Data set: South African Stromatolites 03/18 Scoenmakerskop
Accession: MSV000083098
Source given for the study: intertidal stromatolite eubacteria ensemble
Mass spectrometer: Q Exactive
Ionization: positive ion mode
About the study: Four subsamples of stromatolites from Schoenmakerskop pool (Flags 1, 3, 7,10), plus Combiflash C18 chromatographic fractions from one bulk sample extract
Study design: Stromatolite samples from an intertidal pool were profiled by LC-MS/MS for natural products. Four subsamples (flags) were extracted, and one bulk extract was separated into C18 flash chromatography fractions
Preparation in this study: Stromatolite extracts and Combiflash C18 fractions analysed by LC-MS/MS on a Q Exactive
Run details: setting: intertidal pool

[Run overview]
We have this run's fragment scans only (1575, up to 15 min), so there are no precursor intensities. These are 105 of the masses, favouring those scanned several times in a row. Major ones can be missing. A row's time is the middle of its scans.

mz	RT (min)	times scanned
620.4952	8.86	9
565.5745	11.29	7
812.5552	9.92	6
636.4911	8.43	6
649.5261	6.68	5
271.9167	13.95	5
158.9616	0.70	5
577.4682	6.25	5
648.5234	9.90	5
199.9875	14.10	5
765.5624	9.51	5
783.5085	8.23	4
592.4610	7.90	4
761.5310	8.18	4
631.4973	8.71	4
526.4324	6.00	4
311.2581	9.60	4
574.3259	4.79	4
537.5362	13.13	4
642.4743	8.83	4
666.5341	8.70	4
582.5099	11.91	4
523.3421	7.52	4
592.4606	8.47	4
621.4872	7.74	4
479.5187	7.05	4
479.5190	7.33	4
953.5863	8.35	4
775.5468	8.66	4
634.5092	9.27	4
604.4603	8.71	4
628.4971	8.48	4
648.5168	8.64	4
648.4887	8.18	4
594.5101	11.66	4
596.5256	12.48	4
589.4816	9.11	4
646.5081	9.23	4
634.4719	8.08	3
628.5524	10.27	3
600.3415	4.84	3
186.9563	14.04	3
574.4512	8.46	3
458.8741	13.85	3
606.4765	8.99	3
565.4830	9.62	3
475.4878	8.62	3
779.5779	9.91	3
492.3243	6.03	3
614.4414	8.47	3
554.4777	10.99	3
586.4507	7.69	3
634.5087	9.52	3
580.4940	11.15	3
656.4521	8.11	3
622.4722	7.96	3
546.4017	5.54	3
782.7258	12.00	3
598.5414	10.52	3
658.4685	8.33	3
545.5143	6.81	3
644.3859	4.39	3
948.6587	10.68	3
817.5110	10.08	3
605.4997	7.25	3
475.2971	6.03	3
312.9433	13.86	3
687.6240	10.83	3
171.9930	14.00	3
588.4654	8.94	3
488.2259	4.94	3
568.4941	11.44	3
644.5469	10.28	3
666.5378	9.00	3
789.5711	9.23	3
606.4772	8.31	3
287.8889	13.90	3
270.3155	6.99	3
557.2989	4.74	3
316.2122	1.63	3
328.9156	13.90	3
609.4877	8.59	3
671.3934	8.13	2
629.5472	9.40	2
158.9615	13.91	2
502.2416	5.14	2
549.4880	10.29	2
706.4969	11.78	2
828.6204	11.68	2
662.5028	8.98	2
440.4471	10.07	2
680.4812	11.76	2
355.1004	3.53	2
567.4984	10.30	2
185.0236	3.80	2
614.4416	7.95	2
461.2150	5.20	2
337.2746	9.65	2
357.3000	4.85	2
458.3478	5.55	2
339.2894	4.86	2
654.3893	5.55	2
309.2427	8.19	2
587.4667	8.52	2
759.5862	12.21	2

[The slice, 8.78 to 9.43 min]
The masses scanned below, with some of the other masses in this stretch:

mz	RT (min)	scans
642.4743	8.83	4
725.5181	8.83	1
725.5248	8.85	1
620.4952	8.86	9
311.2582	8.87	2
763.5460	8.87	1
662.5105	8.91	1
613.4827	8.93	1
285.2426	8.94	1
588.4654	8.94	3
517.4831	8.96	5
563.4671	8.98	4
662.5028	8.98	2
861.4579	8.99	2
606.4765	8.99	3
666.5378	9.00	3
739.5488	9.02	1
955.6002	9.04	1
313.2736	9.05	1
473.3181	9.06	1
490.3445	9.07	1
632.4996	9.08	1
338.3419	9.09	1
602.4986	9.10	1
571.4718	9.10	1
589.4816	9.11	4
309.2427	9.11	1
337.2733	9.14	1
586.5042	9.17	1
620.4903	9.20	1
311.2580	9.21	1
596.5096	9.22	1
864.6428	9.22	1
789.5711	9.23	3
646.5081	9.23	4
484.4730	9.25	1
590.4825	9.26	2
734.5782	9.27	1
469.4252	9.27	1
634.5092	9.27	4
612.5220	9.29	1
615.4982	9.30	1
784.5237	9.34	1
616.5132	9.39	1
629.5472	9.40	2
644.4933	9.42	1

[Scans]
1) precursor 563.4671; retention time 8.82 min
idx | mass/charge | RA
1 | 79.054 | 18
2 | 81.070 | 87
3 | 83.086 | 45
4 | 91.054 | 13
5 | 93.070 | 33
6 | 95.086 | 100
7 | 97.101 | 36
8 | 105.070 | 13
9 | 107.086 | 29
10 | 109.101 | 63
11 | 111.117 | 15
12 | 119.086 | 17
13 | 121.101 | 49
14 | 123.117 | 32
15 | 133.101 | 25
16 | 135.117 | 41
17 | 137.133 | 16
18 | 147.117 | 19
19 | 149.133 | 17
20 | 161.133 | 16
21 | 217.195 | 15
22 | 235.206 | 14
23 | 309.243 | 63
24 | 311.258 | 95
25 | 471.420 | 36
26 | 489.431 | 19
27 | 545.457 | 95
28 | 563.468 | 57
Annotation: Composition C35H63O5+; not identified further. Estimated probability 1.00.
Peak assignments: 79.054: C6H7+; 81.070: C6H9+; 83.086: C6H11+; 91.054: C7H7+; 93.070: C7H9+; 95.086: C7H11+; 97.101: C7H13+; 105.070: C8H9+; 107.086: C8H11+; 109.101: C8H13+; 111.117: C8H15+; 119.086: C9H11+; 133.101: C10H13+; 135.117: C10H15+; 137.133: C10H17+; 147.117: C11H15+; 149.133: C11H17+; 161.133: C12H17+; 217.195: C16H25+; 235.206: C16H27O+; 309.243: C19H33O3+; 311.258: C19H35O3+; 471.420: C32H55O2+ (loss of C3H8O3); 489.431: C32H57O3+ (loss of C3H6O2); 545.457: C35H61O4+ (loss of H2O); 563.468: C35H63O5+ (precursor)

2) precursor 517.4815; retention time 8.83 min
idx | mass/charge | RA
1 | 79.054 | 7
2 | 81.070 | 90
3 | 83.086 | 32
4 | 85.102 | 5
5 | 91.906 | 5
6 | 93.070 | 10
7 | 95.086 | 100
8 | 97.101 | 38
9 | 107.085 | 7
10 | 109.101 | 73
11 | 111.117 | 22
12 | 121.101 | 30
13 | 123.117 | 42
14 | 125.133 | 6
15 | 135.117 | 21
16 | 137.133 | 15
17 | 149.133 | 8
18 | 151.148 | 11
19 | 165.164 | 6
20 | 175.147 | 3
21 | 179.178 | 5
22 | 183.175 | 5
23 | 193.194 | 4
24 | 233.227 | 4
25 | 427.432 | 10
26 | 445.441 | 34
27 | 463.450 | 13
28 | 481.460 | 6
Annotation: Likely formula C31H64O5 ([M+H]+, ion C31H65O5+). Estimated probability 0.97.
Peak assignments: 79.054: C6H7+; 81.070: C6H9+; 83.086: C6H11+; 85.102: C6H13+; 93.070: C7H9+; 95.086: C7H11+; 97.101: C7H13+; 107.085: C8H11+; 109.101: C8H13+; 111.117: C8H15+; 125.133: C9H17+; 135.117: C10H15+; 137.133: C10H17+; 149.133: C11H17+; 151.148: C11H19+; 165.164: C12H21+; 183.175: C12H23O+; 193.194: C14H25+; 233.227: C17H29+; 445.441: C31H57O+; 463.450: C31H59O2+ (loss of 3 H2O)

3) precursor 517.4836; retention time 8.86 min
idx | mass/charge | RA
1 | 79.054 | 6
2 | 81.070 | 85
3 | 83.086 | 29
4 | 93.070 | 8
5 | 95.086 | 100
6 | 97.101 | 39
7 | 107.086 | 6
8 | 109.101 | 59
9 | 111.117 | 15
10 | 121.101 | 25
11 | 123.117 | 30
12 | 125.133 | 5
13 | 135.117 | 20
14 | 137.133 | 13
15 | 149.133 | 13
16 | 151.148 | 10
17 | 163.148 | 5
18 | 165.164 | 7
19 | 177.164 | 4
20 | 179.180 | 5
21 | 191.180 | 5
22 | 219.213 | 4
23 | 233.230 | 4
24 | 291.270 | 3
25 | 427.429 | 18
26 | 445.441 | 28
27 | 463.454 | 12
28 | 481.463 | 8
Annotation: Likely formula C31H64O5 ([M+H]+, ion C31H65O5+). Estimated probability 0.97.
Peak assignments: 79.054: C6H7+; 81.070: C6H9+; 83.086: C6H11+; 93.070: C7H9+; 95.086: C7H11+; 97.101: C7H13+; 107.086: C8H11+; 109.101: C8H13+; 111.117: C8H15+; 125.133: C9H17+; 135.117: C10H15+; 137.133: C10H17+; 149.133: C11H17+; 151.148: C11H19+; 163.148: C12H19+; 165.164: C12H21+; 177.164: C13H21+; 179.180: C13H23+; 191.180: C14H23+; 427.429: C31H55+; 445.441: C31H57O+; 481.463: C31H61O3+ (loss of 2 H2O)

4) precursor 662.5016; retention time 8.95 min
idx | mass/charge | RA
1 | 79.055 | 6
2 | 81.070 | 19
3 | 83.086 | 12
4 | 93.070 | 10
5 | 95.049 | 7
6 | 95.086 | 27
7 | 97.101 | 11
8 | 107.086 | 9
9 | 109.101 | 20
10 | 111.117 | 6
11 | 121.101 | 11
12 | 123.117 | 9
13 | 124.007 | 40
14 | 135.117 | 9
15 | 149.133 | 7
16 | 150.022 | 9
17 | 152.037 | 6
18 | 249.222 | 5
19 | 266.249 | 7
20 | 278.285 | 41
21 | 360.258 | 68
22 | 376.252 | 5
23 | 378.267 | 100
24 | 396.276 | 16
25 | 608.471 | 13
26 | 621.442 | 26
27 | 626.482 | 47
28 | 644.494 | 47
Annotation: Formula candidates: C36H72NO7S+ 0.75. If right, neutral C36H71NO7S, [M+H]+. Assuming C36H72NO7S+: assigned product ions: 644.494 C36H70NO6S+, 626.482 C36H68NO5S+, 608.471 C36H66NO4S+, 378.267 C19H40NO4S+, 376.252 C19H38NO4S+, 360.258 C19H38NO3S+, 278.285 C19H36N+, 266.249 C17H32NO+, 249.222 C17H29O+, 152.037 C4H10NO3S+, 150.022 C4H8NO3S+, 149.133 C11H17+, 135.117 C10H15+, 124.007 C2H6NO3S+, 111.117 C8H15+, 109.101 C8H13+, 107.086 C8H11+, 97.101 C7H13+, 95.086 C7H11+, 95.049 C6H7O+, 93.070 C7H9+, 83.086 C6H11+, 81.070 C6H9+, 79.055 C6H7+. Precursor loses 2 H2O to 626.482, 3 H2O to 608.471.

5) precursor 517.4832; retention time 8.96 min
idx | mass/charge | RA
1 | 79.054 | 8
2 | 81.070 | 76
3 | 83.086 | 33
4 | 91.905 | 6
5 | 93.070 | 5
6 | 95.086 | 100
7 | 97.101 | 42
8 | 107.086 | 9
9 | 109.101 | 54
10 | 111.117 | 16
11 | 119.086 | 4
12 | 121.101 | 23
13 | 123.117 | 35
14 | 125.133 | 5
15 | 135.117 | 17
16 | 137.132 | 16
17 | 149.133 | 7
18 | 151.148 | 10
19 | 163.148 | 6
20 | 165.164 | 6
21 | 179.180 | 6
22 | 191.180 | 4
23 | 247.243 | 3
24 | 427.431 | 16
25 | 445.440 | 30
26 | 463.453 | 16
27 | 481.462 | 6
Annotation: Likely formula C31H64O5 ([M+H]+, ion C31H65O5+). Estimated probability 0.97.
Peak assignments: 79.054: C6H7+; 81.070: C6H9+; 83.086: C6H11+; 93.070: C7H9+; 95.086: C7H11+; 97.101: C7H13+; 107.086: C8H11+; 109.101: C8H13+; 111.117: C8H15+; 125.133: C9H17+; 135.117: C10H15+; 137.132: C10H17+; 149.133: C11H17+; 151.148: C11H19+; 163.148: C12H19+; 165.164: C12H21+; 179.180: C13H23+; 427.431: C31H55+; 445.440: C31H57O+; 463.453: C31H59O2+ (loss of 3 H2O); 481.462: C31H61O3+ (loss of 2 H2O)

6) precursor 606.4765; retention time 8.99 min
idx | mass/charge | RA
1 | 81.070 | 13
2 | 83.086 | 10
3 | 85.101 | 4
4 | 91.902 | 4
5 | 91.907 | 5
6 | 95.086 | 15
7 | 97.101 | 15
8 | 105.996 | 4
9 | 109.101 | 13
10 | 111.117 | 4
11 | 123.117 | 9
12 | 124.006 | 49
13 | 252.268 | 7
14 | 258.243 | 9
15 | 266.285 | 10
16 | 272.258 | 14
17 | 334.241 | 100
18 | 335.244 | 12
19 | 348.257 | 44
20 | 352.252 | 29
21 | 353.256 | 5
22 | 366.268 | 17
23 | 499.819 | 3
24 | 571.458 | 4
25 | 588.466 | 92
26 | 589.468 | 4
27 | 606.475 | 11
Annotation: Ion formula probably C33H68NO6S+. Estimated probability 0.67.
Peak assignments: 81.070: C6H9+; 83.086: C6H11+; 95.086: C7H11+; 97.101: C7H13+; 105.996: C2H4NO2S+; 109.101: C8H13+; 124.006: C2H6NO3S+; 252.268: C17H34N+; 258.243: C15H32NO2+; 266.285: C18H36N+; 272.258: C16H34NO2+; 334.241: C17H36NO3S+; 348.257: C18H38NO3S+; 352.252: C17H38NO4S+; 366.268: C18H40NO4S+; 588.466: C33H66NO5S+ (loss of H2O); 606.475: C33H68NO6S+ (precursor)

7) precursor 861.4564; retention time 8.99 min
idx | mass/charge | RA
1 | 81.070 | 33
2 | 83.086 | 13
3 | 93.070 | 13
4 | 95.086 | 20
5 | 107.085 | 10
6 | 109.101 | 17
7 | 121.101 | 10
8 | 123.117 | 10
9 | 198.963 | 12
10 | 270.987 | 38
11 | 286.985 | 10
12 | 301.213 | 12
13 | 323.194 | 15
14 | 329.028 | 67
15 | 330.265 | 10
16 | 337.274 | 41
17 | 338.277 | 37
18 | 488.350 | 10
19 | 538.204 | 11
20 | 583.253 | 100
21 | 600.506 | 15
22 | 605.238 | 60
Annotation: Low-mass fragments fit 109.101 C8H13+, 107.085 C8H11+, 95.086 C7H11+, 93.070 C7H9+, 83.086 C6H11+, 81.070 C6H9+.

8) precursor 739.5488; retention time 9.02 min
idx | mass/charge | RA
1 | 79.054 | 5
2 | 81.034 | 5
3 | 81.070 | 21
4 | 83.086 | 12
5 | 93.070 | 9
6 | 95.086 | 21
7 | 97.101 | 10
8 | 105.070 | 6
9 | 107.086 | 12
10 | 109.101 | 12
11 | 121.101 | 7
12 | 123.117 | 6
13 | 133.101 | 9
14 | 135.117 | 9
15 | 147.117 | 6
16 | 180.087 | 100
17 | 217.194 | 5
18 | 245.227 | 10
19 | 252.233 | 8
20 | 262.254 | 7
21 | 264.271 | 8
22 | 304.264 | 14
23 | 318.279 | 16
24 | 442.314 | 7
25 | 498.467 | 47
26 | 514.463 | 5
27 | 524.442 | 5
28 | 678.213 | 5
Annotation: Low-mass fragments fit 147.117 C11H15+, 135.117 C10H15+, 133.101 C10H13+, 109.101 C8H13+, 107.086 C8H11+, 105.070 C8H9+, 97.101 C7H13+, 95.086 C7H11+, 93.070 C7H9+, 83.086 C6H11+, 81.070 C6H9+, 81.034 C5H5O+.

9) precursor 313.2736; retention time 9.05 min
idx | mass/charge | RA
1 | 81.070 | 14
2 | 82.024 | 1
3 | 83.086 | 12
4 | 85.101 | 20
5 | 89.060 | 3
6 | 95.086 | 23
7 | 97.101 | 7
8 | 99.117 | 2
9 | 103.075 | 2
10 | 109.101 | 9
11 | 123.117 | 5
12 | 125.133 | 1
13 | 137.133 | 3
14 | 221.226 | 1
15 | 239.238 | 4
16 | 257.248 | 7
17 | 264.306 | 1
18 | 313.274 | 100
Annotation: Composition C19H37O3+; not identified further. May be an in-source fragment. Estimated probability 1.00.
Peak assignments: 81.070: C6H9+; 83.086: C6H11+; 85.101: C6H13+; 95.086: C7H11+; 97.101: C7H13+; 99.117: C7H15+; 103.075: C5H11O2+; 109.101: C8H13+; 125.133: C9H17+; 137.133: C10H17+; 221.226: C16H29+ (loss of C3H8O3); 239.238: C16H31O+ (loss of C3H6O2); 257.248: C16H33O2+ (loss of C3H4O); 313.274: C19H37O3+ (precursor)

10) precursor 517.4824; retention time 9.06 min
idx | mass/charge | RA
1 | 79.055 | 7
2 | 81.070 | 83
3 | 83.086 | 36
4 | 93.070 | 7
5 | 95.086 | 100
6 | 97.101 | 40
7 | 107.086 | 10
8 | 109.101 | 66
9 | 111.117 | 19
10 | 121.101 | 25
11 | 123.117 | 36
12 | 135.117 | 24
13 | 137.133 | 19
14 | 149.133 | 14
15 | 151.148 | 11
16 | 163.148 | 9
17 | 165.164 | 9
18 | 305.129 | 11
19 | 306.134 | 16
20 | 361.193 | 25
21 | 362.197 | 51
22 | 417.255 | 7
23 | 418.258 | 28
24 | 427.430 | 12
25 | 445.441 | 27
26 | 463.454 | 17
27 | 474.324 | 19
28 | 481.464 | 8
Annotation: Likely formula C31H64O5 ([M+H]+, ion C31H65O5+). Estimated probability 0.94.
Peak assignments: 79.055: C6H7+; 81.070: C6H9+; 83.086: C6H11+; 93.070: C7H9+; 95.086: C7H11+; 97.101: C7H13+; 107.086: C8H11+; 109.101: C8H13+; 111.117: C8H15+; 135.117: C10H15+; 137.133: C10H17+; 149.133: C11H17+; 151.148: C11H19+; 163.148: C12H19+; 165.164: C12H21+; 427.430: C31H55+; 445.441: C31H57O+

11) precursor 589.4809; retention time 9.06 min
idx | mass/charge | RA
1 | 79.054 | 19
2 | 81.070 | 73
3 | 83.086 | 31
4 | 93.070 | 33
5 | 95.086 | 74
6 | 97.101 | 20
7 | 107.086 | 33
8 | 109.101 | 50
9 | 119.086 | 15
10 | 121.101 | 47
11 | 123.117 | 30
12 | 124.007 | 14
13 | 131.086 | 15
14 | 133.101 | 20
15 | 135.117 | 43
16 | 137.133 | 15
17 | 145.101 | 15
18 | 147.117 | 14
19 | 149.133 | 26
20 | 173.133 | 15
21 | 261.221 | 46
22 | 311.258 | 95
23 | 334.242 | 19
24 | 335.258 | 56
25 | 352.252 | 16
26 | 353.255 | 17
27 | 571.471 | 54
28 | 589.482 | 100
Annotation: Likely formula C37H64O5 ([M+H]+, ion C37H65O5+). Estimated probability 0.95.
Peak assignments: 79.054: C6H7+; 81.070: C6H9+; 83.086: C6H11+; 93.070: C7H9+; 95.086: C7H11+; 97.101: C7H13+; 107.086: C8H11+; 109.101: C8H13+; 119.086: C9H11+; 131.086: C10H11+; 133.101: C10H13+; 135.117: C10H15+; 137.133: C10H17+; 145.101: C11H13+; 147.117: C11H15+; 149.133: C11H17+; 173.133: C13H17+; 261.221: C18H29O+; 311.258: C19H35O3+; 335.258: C21H35O3+; 571.471: C37H63O4+ (loss of H2O); 589.482: C37H65O5+ (precursor)

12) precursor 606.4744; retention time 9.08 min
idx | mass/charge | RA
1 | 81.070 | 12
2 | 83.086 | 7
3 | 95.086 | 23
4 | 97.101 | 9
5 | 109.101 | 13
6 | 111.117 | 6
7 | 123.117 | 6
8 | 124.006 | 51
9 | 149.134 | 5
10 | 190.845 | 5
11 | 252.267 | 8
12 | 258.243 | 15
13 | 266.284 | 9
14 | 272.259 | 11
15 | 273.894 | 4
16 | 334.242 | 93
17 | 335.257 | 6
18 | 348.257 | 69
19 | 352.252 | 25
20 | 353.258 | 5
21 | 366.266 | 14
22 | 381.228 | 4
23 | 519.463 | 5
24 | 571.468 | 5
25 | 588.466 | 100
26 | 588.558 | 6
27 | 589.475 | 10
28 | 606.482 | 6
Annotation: Ion formula probably C33H68NO6S+. Estimated probability 0.67.
Peak assignments: 81.070: C6H9+; 83.086: C6H11+; 95.086: C7H11+; 97.101: C7H13+; 109.101: C8H13+; 111.117: C8H15+; 124.006: C2H6NO3S+; 149.134: C11H17+; 258.243: C15H32NO2+; 266.284: C18H36N+; 272.259: C16H34NO2+; 334.242: C17H36NO3S+; 348.257: C18H38NO3S+; 352.252: C17H38NO4S+; 366.266: C18H40NO4S+; 519.463: C30H63O6+ (loss of C3H5NS); 588.466: C33H66NO5S+ (loss of H2O); 606.482: C33H68NO6S+ (precursor)

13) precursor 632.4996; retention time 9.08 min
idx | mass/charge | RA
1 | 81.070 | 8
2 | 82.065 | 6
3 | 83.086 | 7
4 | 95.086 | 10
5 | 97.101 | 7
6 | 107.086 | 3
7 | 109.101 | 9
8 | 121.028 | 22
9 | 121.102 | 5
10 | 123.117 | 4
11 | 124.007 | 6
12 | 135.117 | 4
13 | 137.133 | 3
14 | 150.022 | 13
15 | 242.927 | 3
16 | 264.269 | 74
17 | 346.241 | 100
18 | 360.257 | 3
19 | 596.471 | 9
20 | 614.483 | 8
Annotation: Low-mass fragments fit 109.101 C8H13+, 97.101 C7H13+, 95.086 C7H11+, 83.086 C6H11+, 82.065 C5H8N+, 81.070 C6H9+.

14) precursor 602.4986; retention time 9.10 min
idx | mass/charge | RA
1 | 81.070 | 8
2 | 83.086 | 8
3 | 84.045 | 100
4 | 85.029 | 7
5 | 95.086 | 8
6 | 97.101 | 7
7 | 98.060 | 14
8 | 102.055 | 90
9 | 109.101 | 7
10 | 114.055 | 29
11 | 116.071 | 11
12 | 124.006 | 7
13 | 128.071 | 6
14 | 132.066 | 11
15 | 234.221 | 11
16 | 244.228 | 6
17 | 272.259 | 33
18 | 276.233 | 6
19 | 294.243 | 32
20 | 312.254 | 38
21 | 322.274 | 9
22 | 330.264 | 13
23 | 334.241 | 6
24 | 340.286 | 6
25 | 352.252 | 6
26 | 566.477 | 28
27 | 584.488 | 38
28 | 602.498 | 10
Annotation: Likely formula C34H67NO7 ([M+H]+, ion C34H68NO7+). Estimated probability 0.96.
Peak assignments: 81.070: C6H9+; 83.086: C6H11+; 84.045: C4H6NO+; 85.029: C4H5O2+; 95.086: C7H11+; 97.101: C7H13+; 98.060: C5H8NO+; 102.055: C4H8NO2+; 109.101: C8H13+; 114.055: C5H8NO2+; 116.071: C5H10NO2+; 128.071: C6H10NO2+; 132.066: C5H10NO3+; 234.221: C16H28N+; 244.228: C14H30NO2+; 272.259: C16H34NO2+; 276.233: C18H30NO+; 294.243: C18H32NO2+; 312.254: C18H34NO3+; 322.274: C20H36NO2+; 330.264: C18H36NO4+; 340.286: C20H38NO3+; 566.477: C34H64NO5+ (loss of 2 H2O); 584.488: C34H66NO6+ (loss of H2O); 602.498: C34H68NO7+ (precursor)

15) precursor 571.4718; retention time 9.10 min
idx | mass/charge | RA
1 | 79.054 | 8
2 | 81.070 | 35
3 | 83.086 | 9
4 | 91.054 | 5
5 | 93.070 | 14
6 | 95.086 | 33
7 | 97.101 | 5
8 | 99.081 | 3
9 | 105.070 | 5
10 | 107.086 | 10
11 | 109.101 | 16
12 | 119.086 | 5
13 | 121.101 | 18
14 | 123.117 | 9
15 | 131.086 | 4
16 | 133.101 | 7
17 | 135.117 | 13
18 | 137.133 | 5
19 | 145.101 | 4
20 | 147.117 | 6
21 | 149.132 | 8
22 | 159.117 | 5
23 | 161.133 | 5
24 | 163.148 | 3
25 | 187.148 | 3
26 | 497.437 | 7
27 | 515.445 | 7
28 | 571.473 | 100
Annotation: Appears at about the same time as scan 11, and the two masses fit one molecule, C37H64O5, as [M+H]+ there and [M+H-H2O]+ here. The ion is then C37H63O4+.
Peak assignments: 79.054: C6H7+; 81.070: C6H9+; 83.086: C6H11+; 91.054: C7H7+; 93.070: C7H9+; 95.086: C7H11+; 97.101: C7H13+; 99.081: C6H11O+; 105.070: C8H9+; 107.086: C8H11+; 109.101: C8H13+; 119.086: C9H11+; 131.086: C10H11+; 133.101: C10H13+; 135.117: C10H15+; 137.133: C10H17+; 145.101: C11H13+; 147.117: C11H15+; 149.132: C11H17+; 159.117: C12H15+; 161.133: C12H17+; 163.148: C12H19+; 187.148: C14H19+; 497.437: C34H57O2+ (loss of C3H6O2); 515.445: C34H59O3+ (loss of C3H4O); 571.473: C37H63O4+ (precursor)

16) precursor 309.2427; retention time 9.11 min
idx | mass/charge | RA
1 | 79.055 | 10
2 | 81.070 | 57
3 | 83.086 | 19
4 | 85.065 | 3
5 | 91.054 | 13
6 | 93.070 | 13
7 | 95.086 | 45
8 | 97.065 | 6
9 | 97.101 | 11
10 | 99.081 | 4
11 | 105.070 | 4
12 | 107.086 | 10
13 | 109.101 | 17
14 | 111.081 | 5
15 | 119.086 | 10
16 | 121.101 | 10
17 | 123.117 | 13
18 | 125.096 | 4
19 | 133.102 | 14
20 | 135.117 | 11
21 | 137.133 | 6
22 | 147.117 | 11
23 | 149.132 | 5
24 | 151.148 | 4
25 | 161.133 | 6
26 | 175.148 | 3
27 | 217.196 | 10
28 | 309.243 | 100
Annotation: Composition C19H33O3+; not identified further. Estimated probability 1.00.
Peak assignments: 79.055: C6H7+; 81.070: C6H9+; 83.086: C6H11+; 85.065: C5H9O+; 91.054: C7H7+; 93.070: C7H9+; 95.086: C7H11+; 97.065: C6H9O+; 97.101: C7H13+; 99.081: C6H11O+; 105.070: C8H9+; 107.086: C8H11+; 109.101: C8H13+; 111.081: C7H11O+; 119.086: C9H11+; 125.096: C8H13O+; 133.102: C10H13+; 135.117: C10H15+; 137.133: C10H17+; 147.117: C11H15+; 149.132: C11H17+; 151.148: C11H19+; 161.133: C12H17+; 175.148: C13H19+; 217.196: C16H25+ (loss of C3H8O3); 309.243: C19H33O3+ (precursor)

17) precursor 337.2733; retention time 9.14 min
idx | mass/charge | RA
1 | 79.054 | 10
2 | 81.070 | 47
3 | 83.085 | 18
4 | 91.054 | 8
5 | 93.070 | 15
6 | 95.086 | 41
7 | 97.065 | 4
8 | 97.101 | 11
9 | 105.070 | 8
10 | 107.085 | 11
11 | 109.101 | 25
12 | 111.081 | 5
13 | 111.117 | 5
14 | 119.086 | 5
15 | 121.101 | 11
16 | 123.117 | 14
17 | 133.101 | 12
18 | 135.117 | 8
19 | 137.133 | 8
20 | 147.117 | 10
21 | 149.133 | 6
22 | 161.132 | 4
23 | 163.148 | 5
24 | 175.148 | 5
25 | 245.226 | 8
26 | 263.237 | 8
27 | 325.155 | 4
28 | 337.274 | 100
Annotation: Likely formula C21H38O4 ([M+H-H2O]+, ion C21H37O3+). Estimated probability 0.88.
Peak assignments: 79.054: C6H7+; 81.070: C6H9+; 83.085: C6H11+; 91.054: C7H7+; 93.070: C7H9+; 95.086: C7H11+; 97.065: C6H9O+; 97.101: C7H13+; 105.070: C8H9+; 107.085: C8H11+; 109.101: C8H13+; 111.081: C7H11O+; 111.117: C8H15+; 119.086: C9H11+; 133.101: C10H13+; 135.117: C10H15+; 137.133: C10H17+; 147.117: C11H15+; 149.133: C11H17+; 161.132: C12H17+; 163.148: C12H19+; 175.148: C13H19+; 245.226: C18H29+ (loss of C3H8O3); 263.237: C18H31O+ (loss of C3H6O2); 337.274: C21H37O3+ (precursor)

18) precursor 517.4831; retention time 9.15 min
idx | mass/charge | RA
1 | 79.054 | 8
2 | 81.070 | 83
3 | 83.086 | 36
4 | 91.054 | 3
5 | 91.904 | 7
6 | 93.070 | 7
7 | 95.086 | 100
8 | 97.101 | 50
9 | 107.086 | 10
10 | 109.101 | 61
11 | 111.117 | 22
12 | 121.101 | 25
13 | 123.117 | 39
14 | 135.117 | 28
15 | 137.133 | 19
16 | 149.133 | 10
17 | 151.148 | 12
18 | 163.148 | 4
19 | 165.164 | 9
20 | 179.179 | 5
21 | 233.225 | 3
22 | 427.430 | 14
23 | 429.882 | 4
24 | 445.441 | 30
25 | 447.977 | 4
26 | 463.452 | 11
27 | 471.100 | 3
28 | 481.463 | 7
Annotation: Likely formula C31H64O5 ([M+H]+, ion C31H65O5+). Estimated probability 0.97. Likely class: Fatty Acyls.
Peak assignments: 79.054: C6H7+; 81.070: C6H9+; 83.086: C6H11+; 93.070: C7H9+; 95.086: C7H11+; 97.101: C7H13+; 107.086: C8H11+; 109.101: C8H13+; 111.117: C8H15+; 135.117: C10H15+; 137.133: C10H17+; 149.133: C11H17+; 151.148: C11H19+; 165.164: C12H21+; 179.179: C13H23+; 427.430: C31H55+; 445.441: C31H57O+; 463.452: C31H59O2+ (loss of 3 H2O); 481.463: C31H61O3+ (loss of 2 H2O)

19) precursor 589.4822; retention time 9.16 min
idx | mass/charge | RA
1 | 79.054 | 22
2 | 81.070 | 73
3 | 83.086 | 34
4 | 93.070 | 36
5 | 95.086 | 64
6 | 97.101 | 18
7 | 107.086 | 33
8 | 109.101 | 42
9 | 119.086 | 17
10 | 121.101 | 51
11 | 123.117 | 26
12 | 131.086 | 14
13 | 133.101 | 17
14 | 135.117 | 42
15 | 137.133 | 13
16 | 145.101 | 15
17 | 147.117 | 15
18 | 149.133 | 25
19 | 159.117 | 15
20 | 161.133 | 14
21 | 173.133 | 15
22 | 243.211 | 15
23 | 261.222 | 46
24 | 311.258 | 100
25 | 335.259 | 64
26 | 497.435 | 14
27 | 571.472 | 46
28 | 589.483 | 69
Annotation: Composition C37H65O5+; not identified further. Estimated probability 0.95. Likely class: Glycerolipids.
Peak assignments: 79.054: C6H7+; 81.070: C6H9+; 83.086: C6H11+; 93.070: C7H9+; 95.086: C7H11+; 97.101: C7H13+; 107.086: C8H11+; 109.101: C8H13+; 119.086: C9H11+; 131.086: C10H11+; 133.101: C10H13+; 135.117: C10H15+; 137.133: C10H17+; 145.101: C11H13+; 147.117: C11H15+; 149.133: C11H17+; 159.117: C12H15+; 161.133: C12H17+; 173.133: C13H17+; 243.211: C18H27+; 261.222: C18H29O+; 311.258: C19H35O3+; 335.259: C21H35O3+; 497.435: C34H57O2+ (loss of C3H8O3); 571.472: C37H63O4+ (loss of H2O); 589.483: C37H65O5+ (precursor)

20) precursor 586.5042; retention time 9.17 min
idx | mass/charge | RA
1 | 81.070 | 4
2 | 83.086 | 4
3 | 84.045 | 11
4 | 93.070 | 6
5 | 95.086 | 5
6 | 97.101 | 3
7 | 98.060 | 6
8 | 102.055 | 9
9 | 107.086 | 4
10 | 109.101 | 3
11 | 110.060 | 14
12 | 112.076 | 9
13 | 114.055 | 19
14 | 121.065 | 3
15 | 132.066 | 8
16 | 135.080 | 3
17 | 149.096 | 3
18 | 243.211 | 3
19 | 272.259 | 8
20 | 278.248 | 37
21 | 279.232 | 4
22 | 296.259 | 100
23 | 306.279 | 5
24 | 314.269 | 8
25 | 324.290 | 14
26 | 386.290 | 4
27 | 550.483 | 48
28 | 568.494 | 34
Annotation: Tentatively the lipid Cer 34:1;O5 (C34H67NO6, [M+H]+). Estimated probability 0.79.
Peak assignments: 81.070: C6H9+; 83.086: C6H11+; 84.045: C4H6NO+; 93.070: C7H9+; 95.086: C7H11+; 98.060: C5H8NO+; 102.055: C4H8NO2+; 110.060: C6H8NO+; 112.076: C6H10NO+; 114.055: C5H8NO2+; 132.066: C5H10NO3+; 272.259: C16H34NO2+; 278.248: C18H32NO+; 279.232: C18H31O2+; 296.259: C18H34NO2+; 306.279: C20H36NO+; 314.269: C18H36NO3+; 324.290: C20H38NO2+; 550.483: C34H64NO4+ (loss of 2 H2O); 568.494: C34H66NO5+ (loss of H2O)

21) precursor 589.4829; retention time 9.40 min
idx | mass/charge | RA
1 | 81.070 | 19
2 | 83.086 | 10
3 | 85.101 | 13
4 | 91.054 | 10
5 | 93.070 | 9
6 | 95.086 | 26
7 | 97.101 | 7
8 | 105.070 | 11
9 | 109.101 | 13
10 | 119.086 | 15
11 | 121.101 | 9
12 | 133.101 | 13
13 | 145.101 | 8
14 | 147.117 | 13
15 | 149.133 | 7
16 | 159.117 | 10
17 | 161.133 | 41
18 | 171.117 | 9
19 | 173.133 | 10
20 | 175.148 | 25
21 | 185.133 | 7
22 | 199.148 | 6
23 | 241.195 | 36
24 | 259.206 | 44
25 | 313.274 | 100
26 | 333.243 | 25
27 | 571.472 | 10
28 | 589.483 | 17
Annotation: Likely formula C37H64O5 ([M+H]+, ion C37H65O5+). Estimated probability 0.92.
Peak assignments: 81.070: C6H9+; 83.086: C6H11+; 85.101: C6H13+; 91.054: C7H7+; 93.070: C7H9+; 95.086: C7H11+; 97.101: C7H13+; 105.070: C8H9+; 109.101: C8H13+; 119.086: C9H11+; 133.101: C10H13+; 145.101: C11H13+; 147.117: C11H15+; 149.133: C11H17+; 159.117: C12H15+; 161.133: C12H17+; 171.117: C13H15+; 173.133: C13H17+; 175.148: C13H19+; 185.133: C14H17+; 199.148: C15H19+; 241.195: C18H25+; 259.206: C18H27O+; 313.274: C19H37O3+; 333.243: C21H33O3+; 571.472: C37H63O4+ (loss of H2O); 589.483: C37H65O5+ (precursor)

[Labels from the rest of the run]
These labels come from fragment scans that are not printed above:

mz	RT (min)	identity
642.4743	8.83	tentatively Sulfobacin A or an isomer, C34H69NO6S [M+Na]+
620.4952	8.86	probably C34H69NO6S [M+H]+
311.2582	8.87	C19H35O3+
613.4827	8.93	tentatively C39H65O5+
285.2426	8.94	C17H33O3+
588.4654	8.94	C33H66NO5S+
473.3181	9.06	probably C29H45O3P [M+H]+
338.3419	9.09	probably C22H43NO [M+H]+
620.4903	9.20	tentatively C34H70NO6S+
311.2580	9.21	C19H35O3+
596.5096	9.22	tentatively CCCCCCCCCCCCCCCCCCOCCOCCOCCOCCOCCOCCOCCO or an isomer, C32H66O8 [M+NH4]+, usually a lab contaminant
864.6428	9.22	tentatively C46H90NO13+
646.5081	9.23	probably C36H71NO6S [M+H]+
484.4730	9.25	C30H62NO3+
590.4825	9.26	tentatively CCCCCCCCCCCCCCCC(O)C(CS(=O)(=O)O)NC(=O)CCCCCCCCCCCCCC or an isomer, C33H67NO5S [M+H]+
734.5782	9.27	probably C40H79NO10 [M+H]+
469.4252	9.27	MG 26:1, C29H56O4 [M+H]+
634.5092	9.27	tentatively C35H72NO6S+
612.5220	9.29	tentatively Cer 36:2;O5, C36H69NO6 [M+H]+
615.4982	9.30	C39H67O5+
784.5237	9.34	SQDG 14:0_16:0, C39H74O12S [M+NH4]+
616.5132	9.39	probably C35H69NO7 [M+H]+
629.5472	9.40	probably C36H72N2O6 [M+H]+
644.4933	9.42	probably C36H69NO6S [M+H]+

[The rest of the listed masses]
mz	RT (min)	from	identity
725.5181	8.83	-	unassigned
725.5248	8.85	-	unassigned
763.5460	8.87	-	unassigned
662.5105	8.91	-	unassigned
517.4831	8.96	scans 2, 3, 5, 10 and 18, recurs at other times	probably C31H64O5 [M+H]+ (perhaps background, or a peak's tail)
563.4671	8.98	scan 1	C35H63O5+
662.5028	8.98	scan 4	unassigned
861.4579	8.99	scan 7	unassigned
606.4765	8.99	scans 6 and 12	tentatively C33H68NO6S+
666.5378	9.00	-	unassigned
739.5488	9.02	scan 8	unassigned
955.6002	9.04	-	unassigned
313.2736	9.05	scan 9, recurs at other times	C19H37O3+ (perhaps background, or a peak's tail)
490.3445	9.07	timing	probably [M+NH4]+ of the molecule that gives 473.3181 (C29H45O3P)
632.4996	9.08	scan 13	unassigned
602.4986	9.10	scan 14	probably C34H67NO7 [M+H]+
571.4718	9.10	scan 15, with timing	probably [M+H-H2O]+ of the molecule that gives 589.4816 (C37H64O5)
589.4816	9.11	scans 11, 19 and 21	probably C37H64O5 [M+H]+
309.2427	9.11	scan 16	C19H33O3+
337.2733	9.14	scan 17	probably C21H38O4 [M+H-H2O]+
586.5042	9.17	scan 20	tentatively Cer 34:1;O5, C34H67NO6 [M+H]+
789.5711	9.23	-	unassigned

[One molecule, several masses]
- At 9.06 min, 2 masses probably come from one molecule, C29H45O3P: 473.3181 [M+H]+ and 490.3445 [M+NH4]+.
- At 9.11 min, 2 masses probably come from one molecule, C37H64O5: 589.4816 [M+H]+ and 571.4718 [M+H-H2O]+.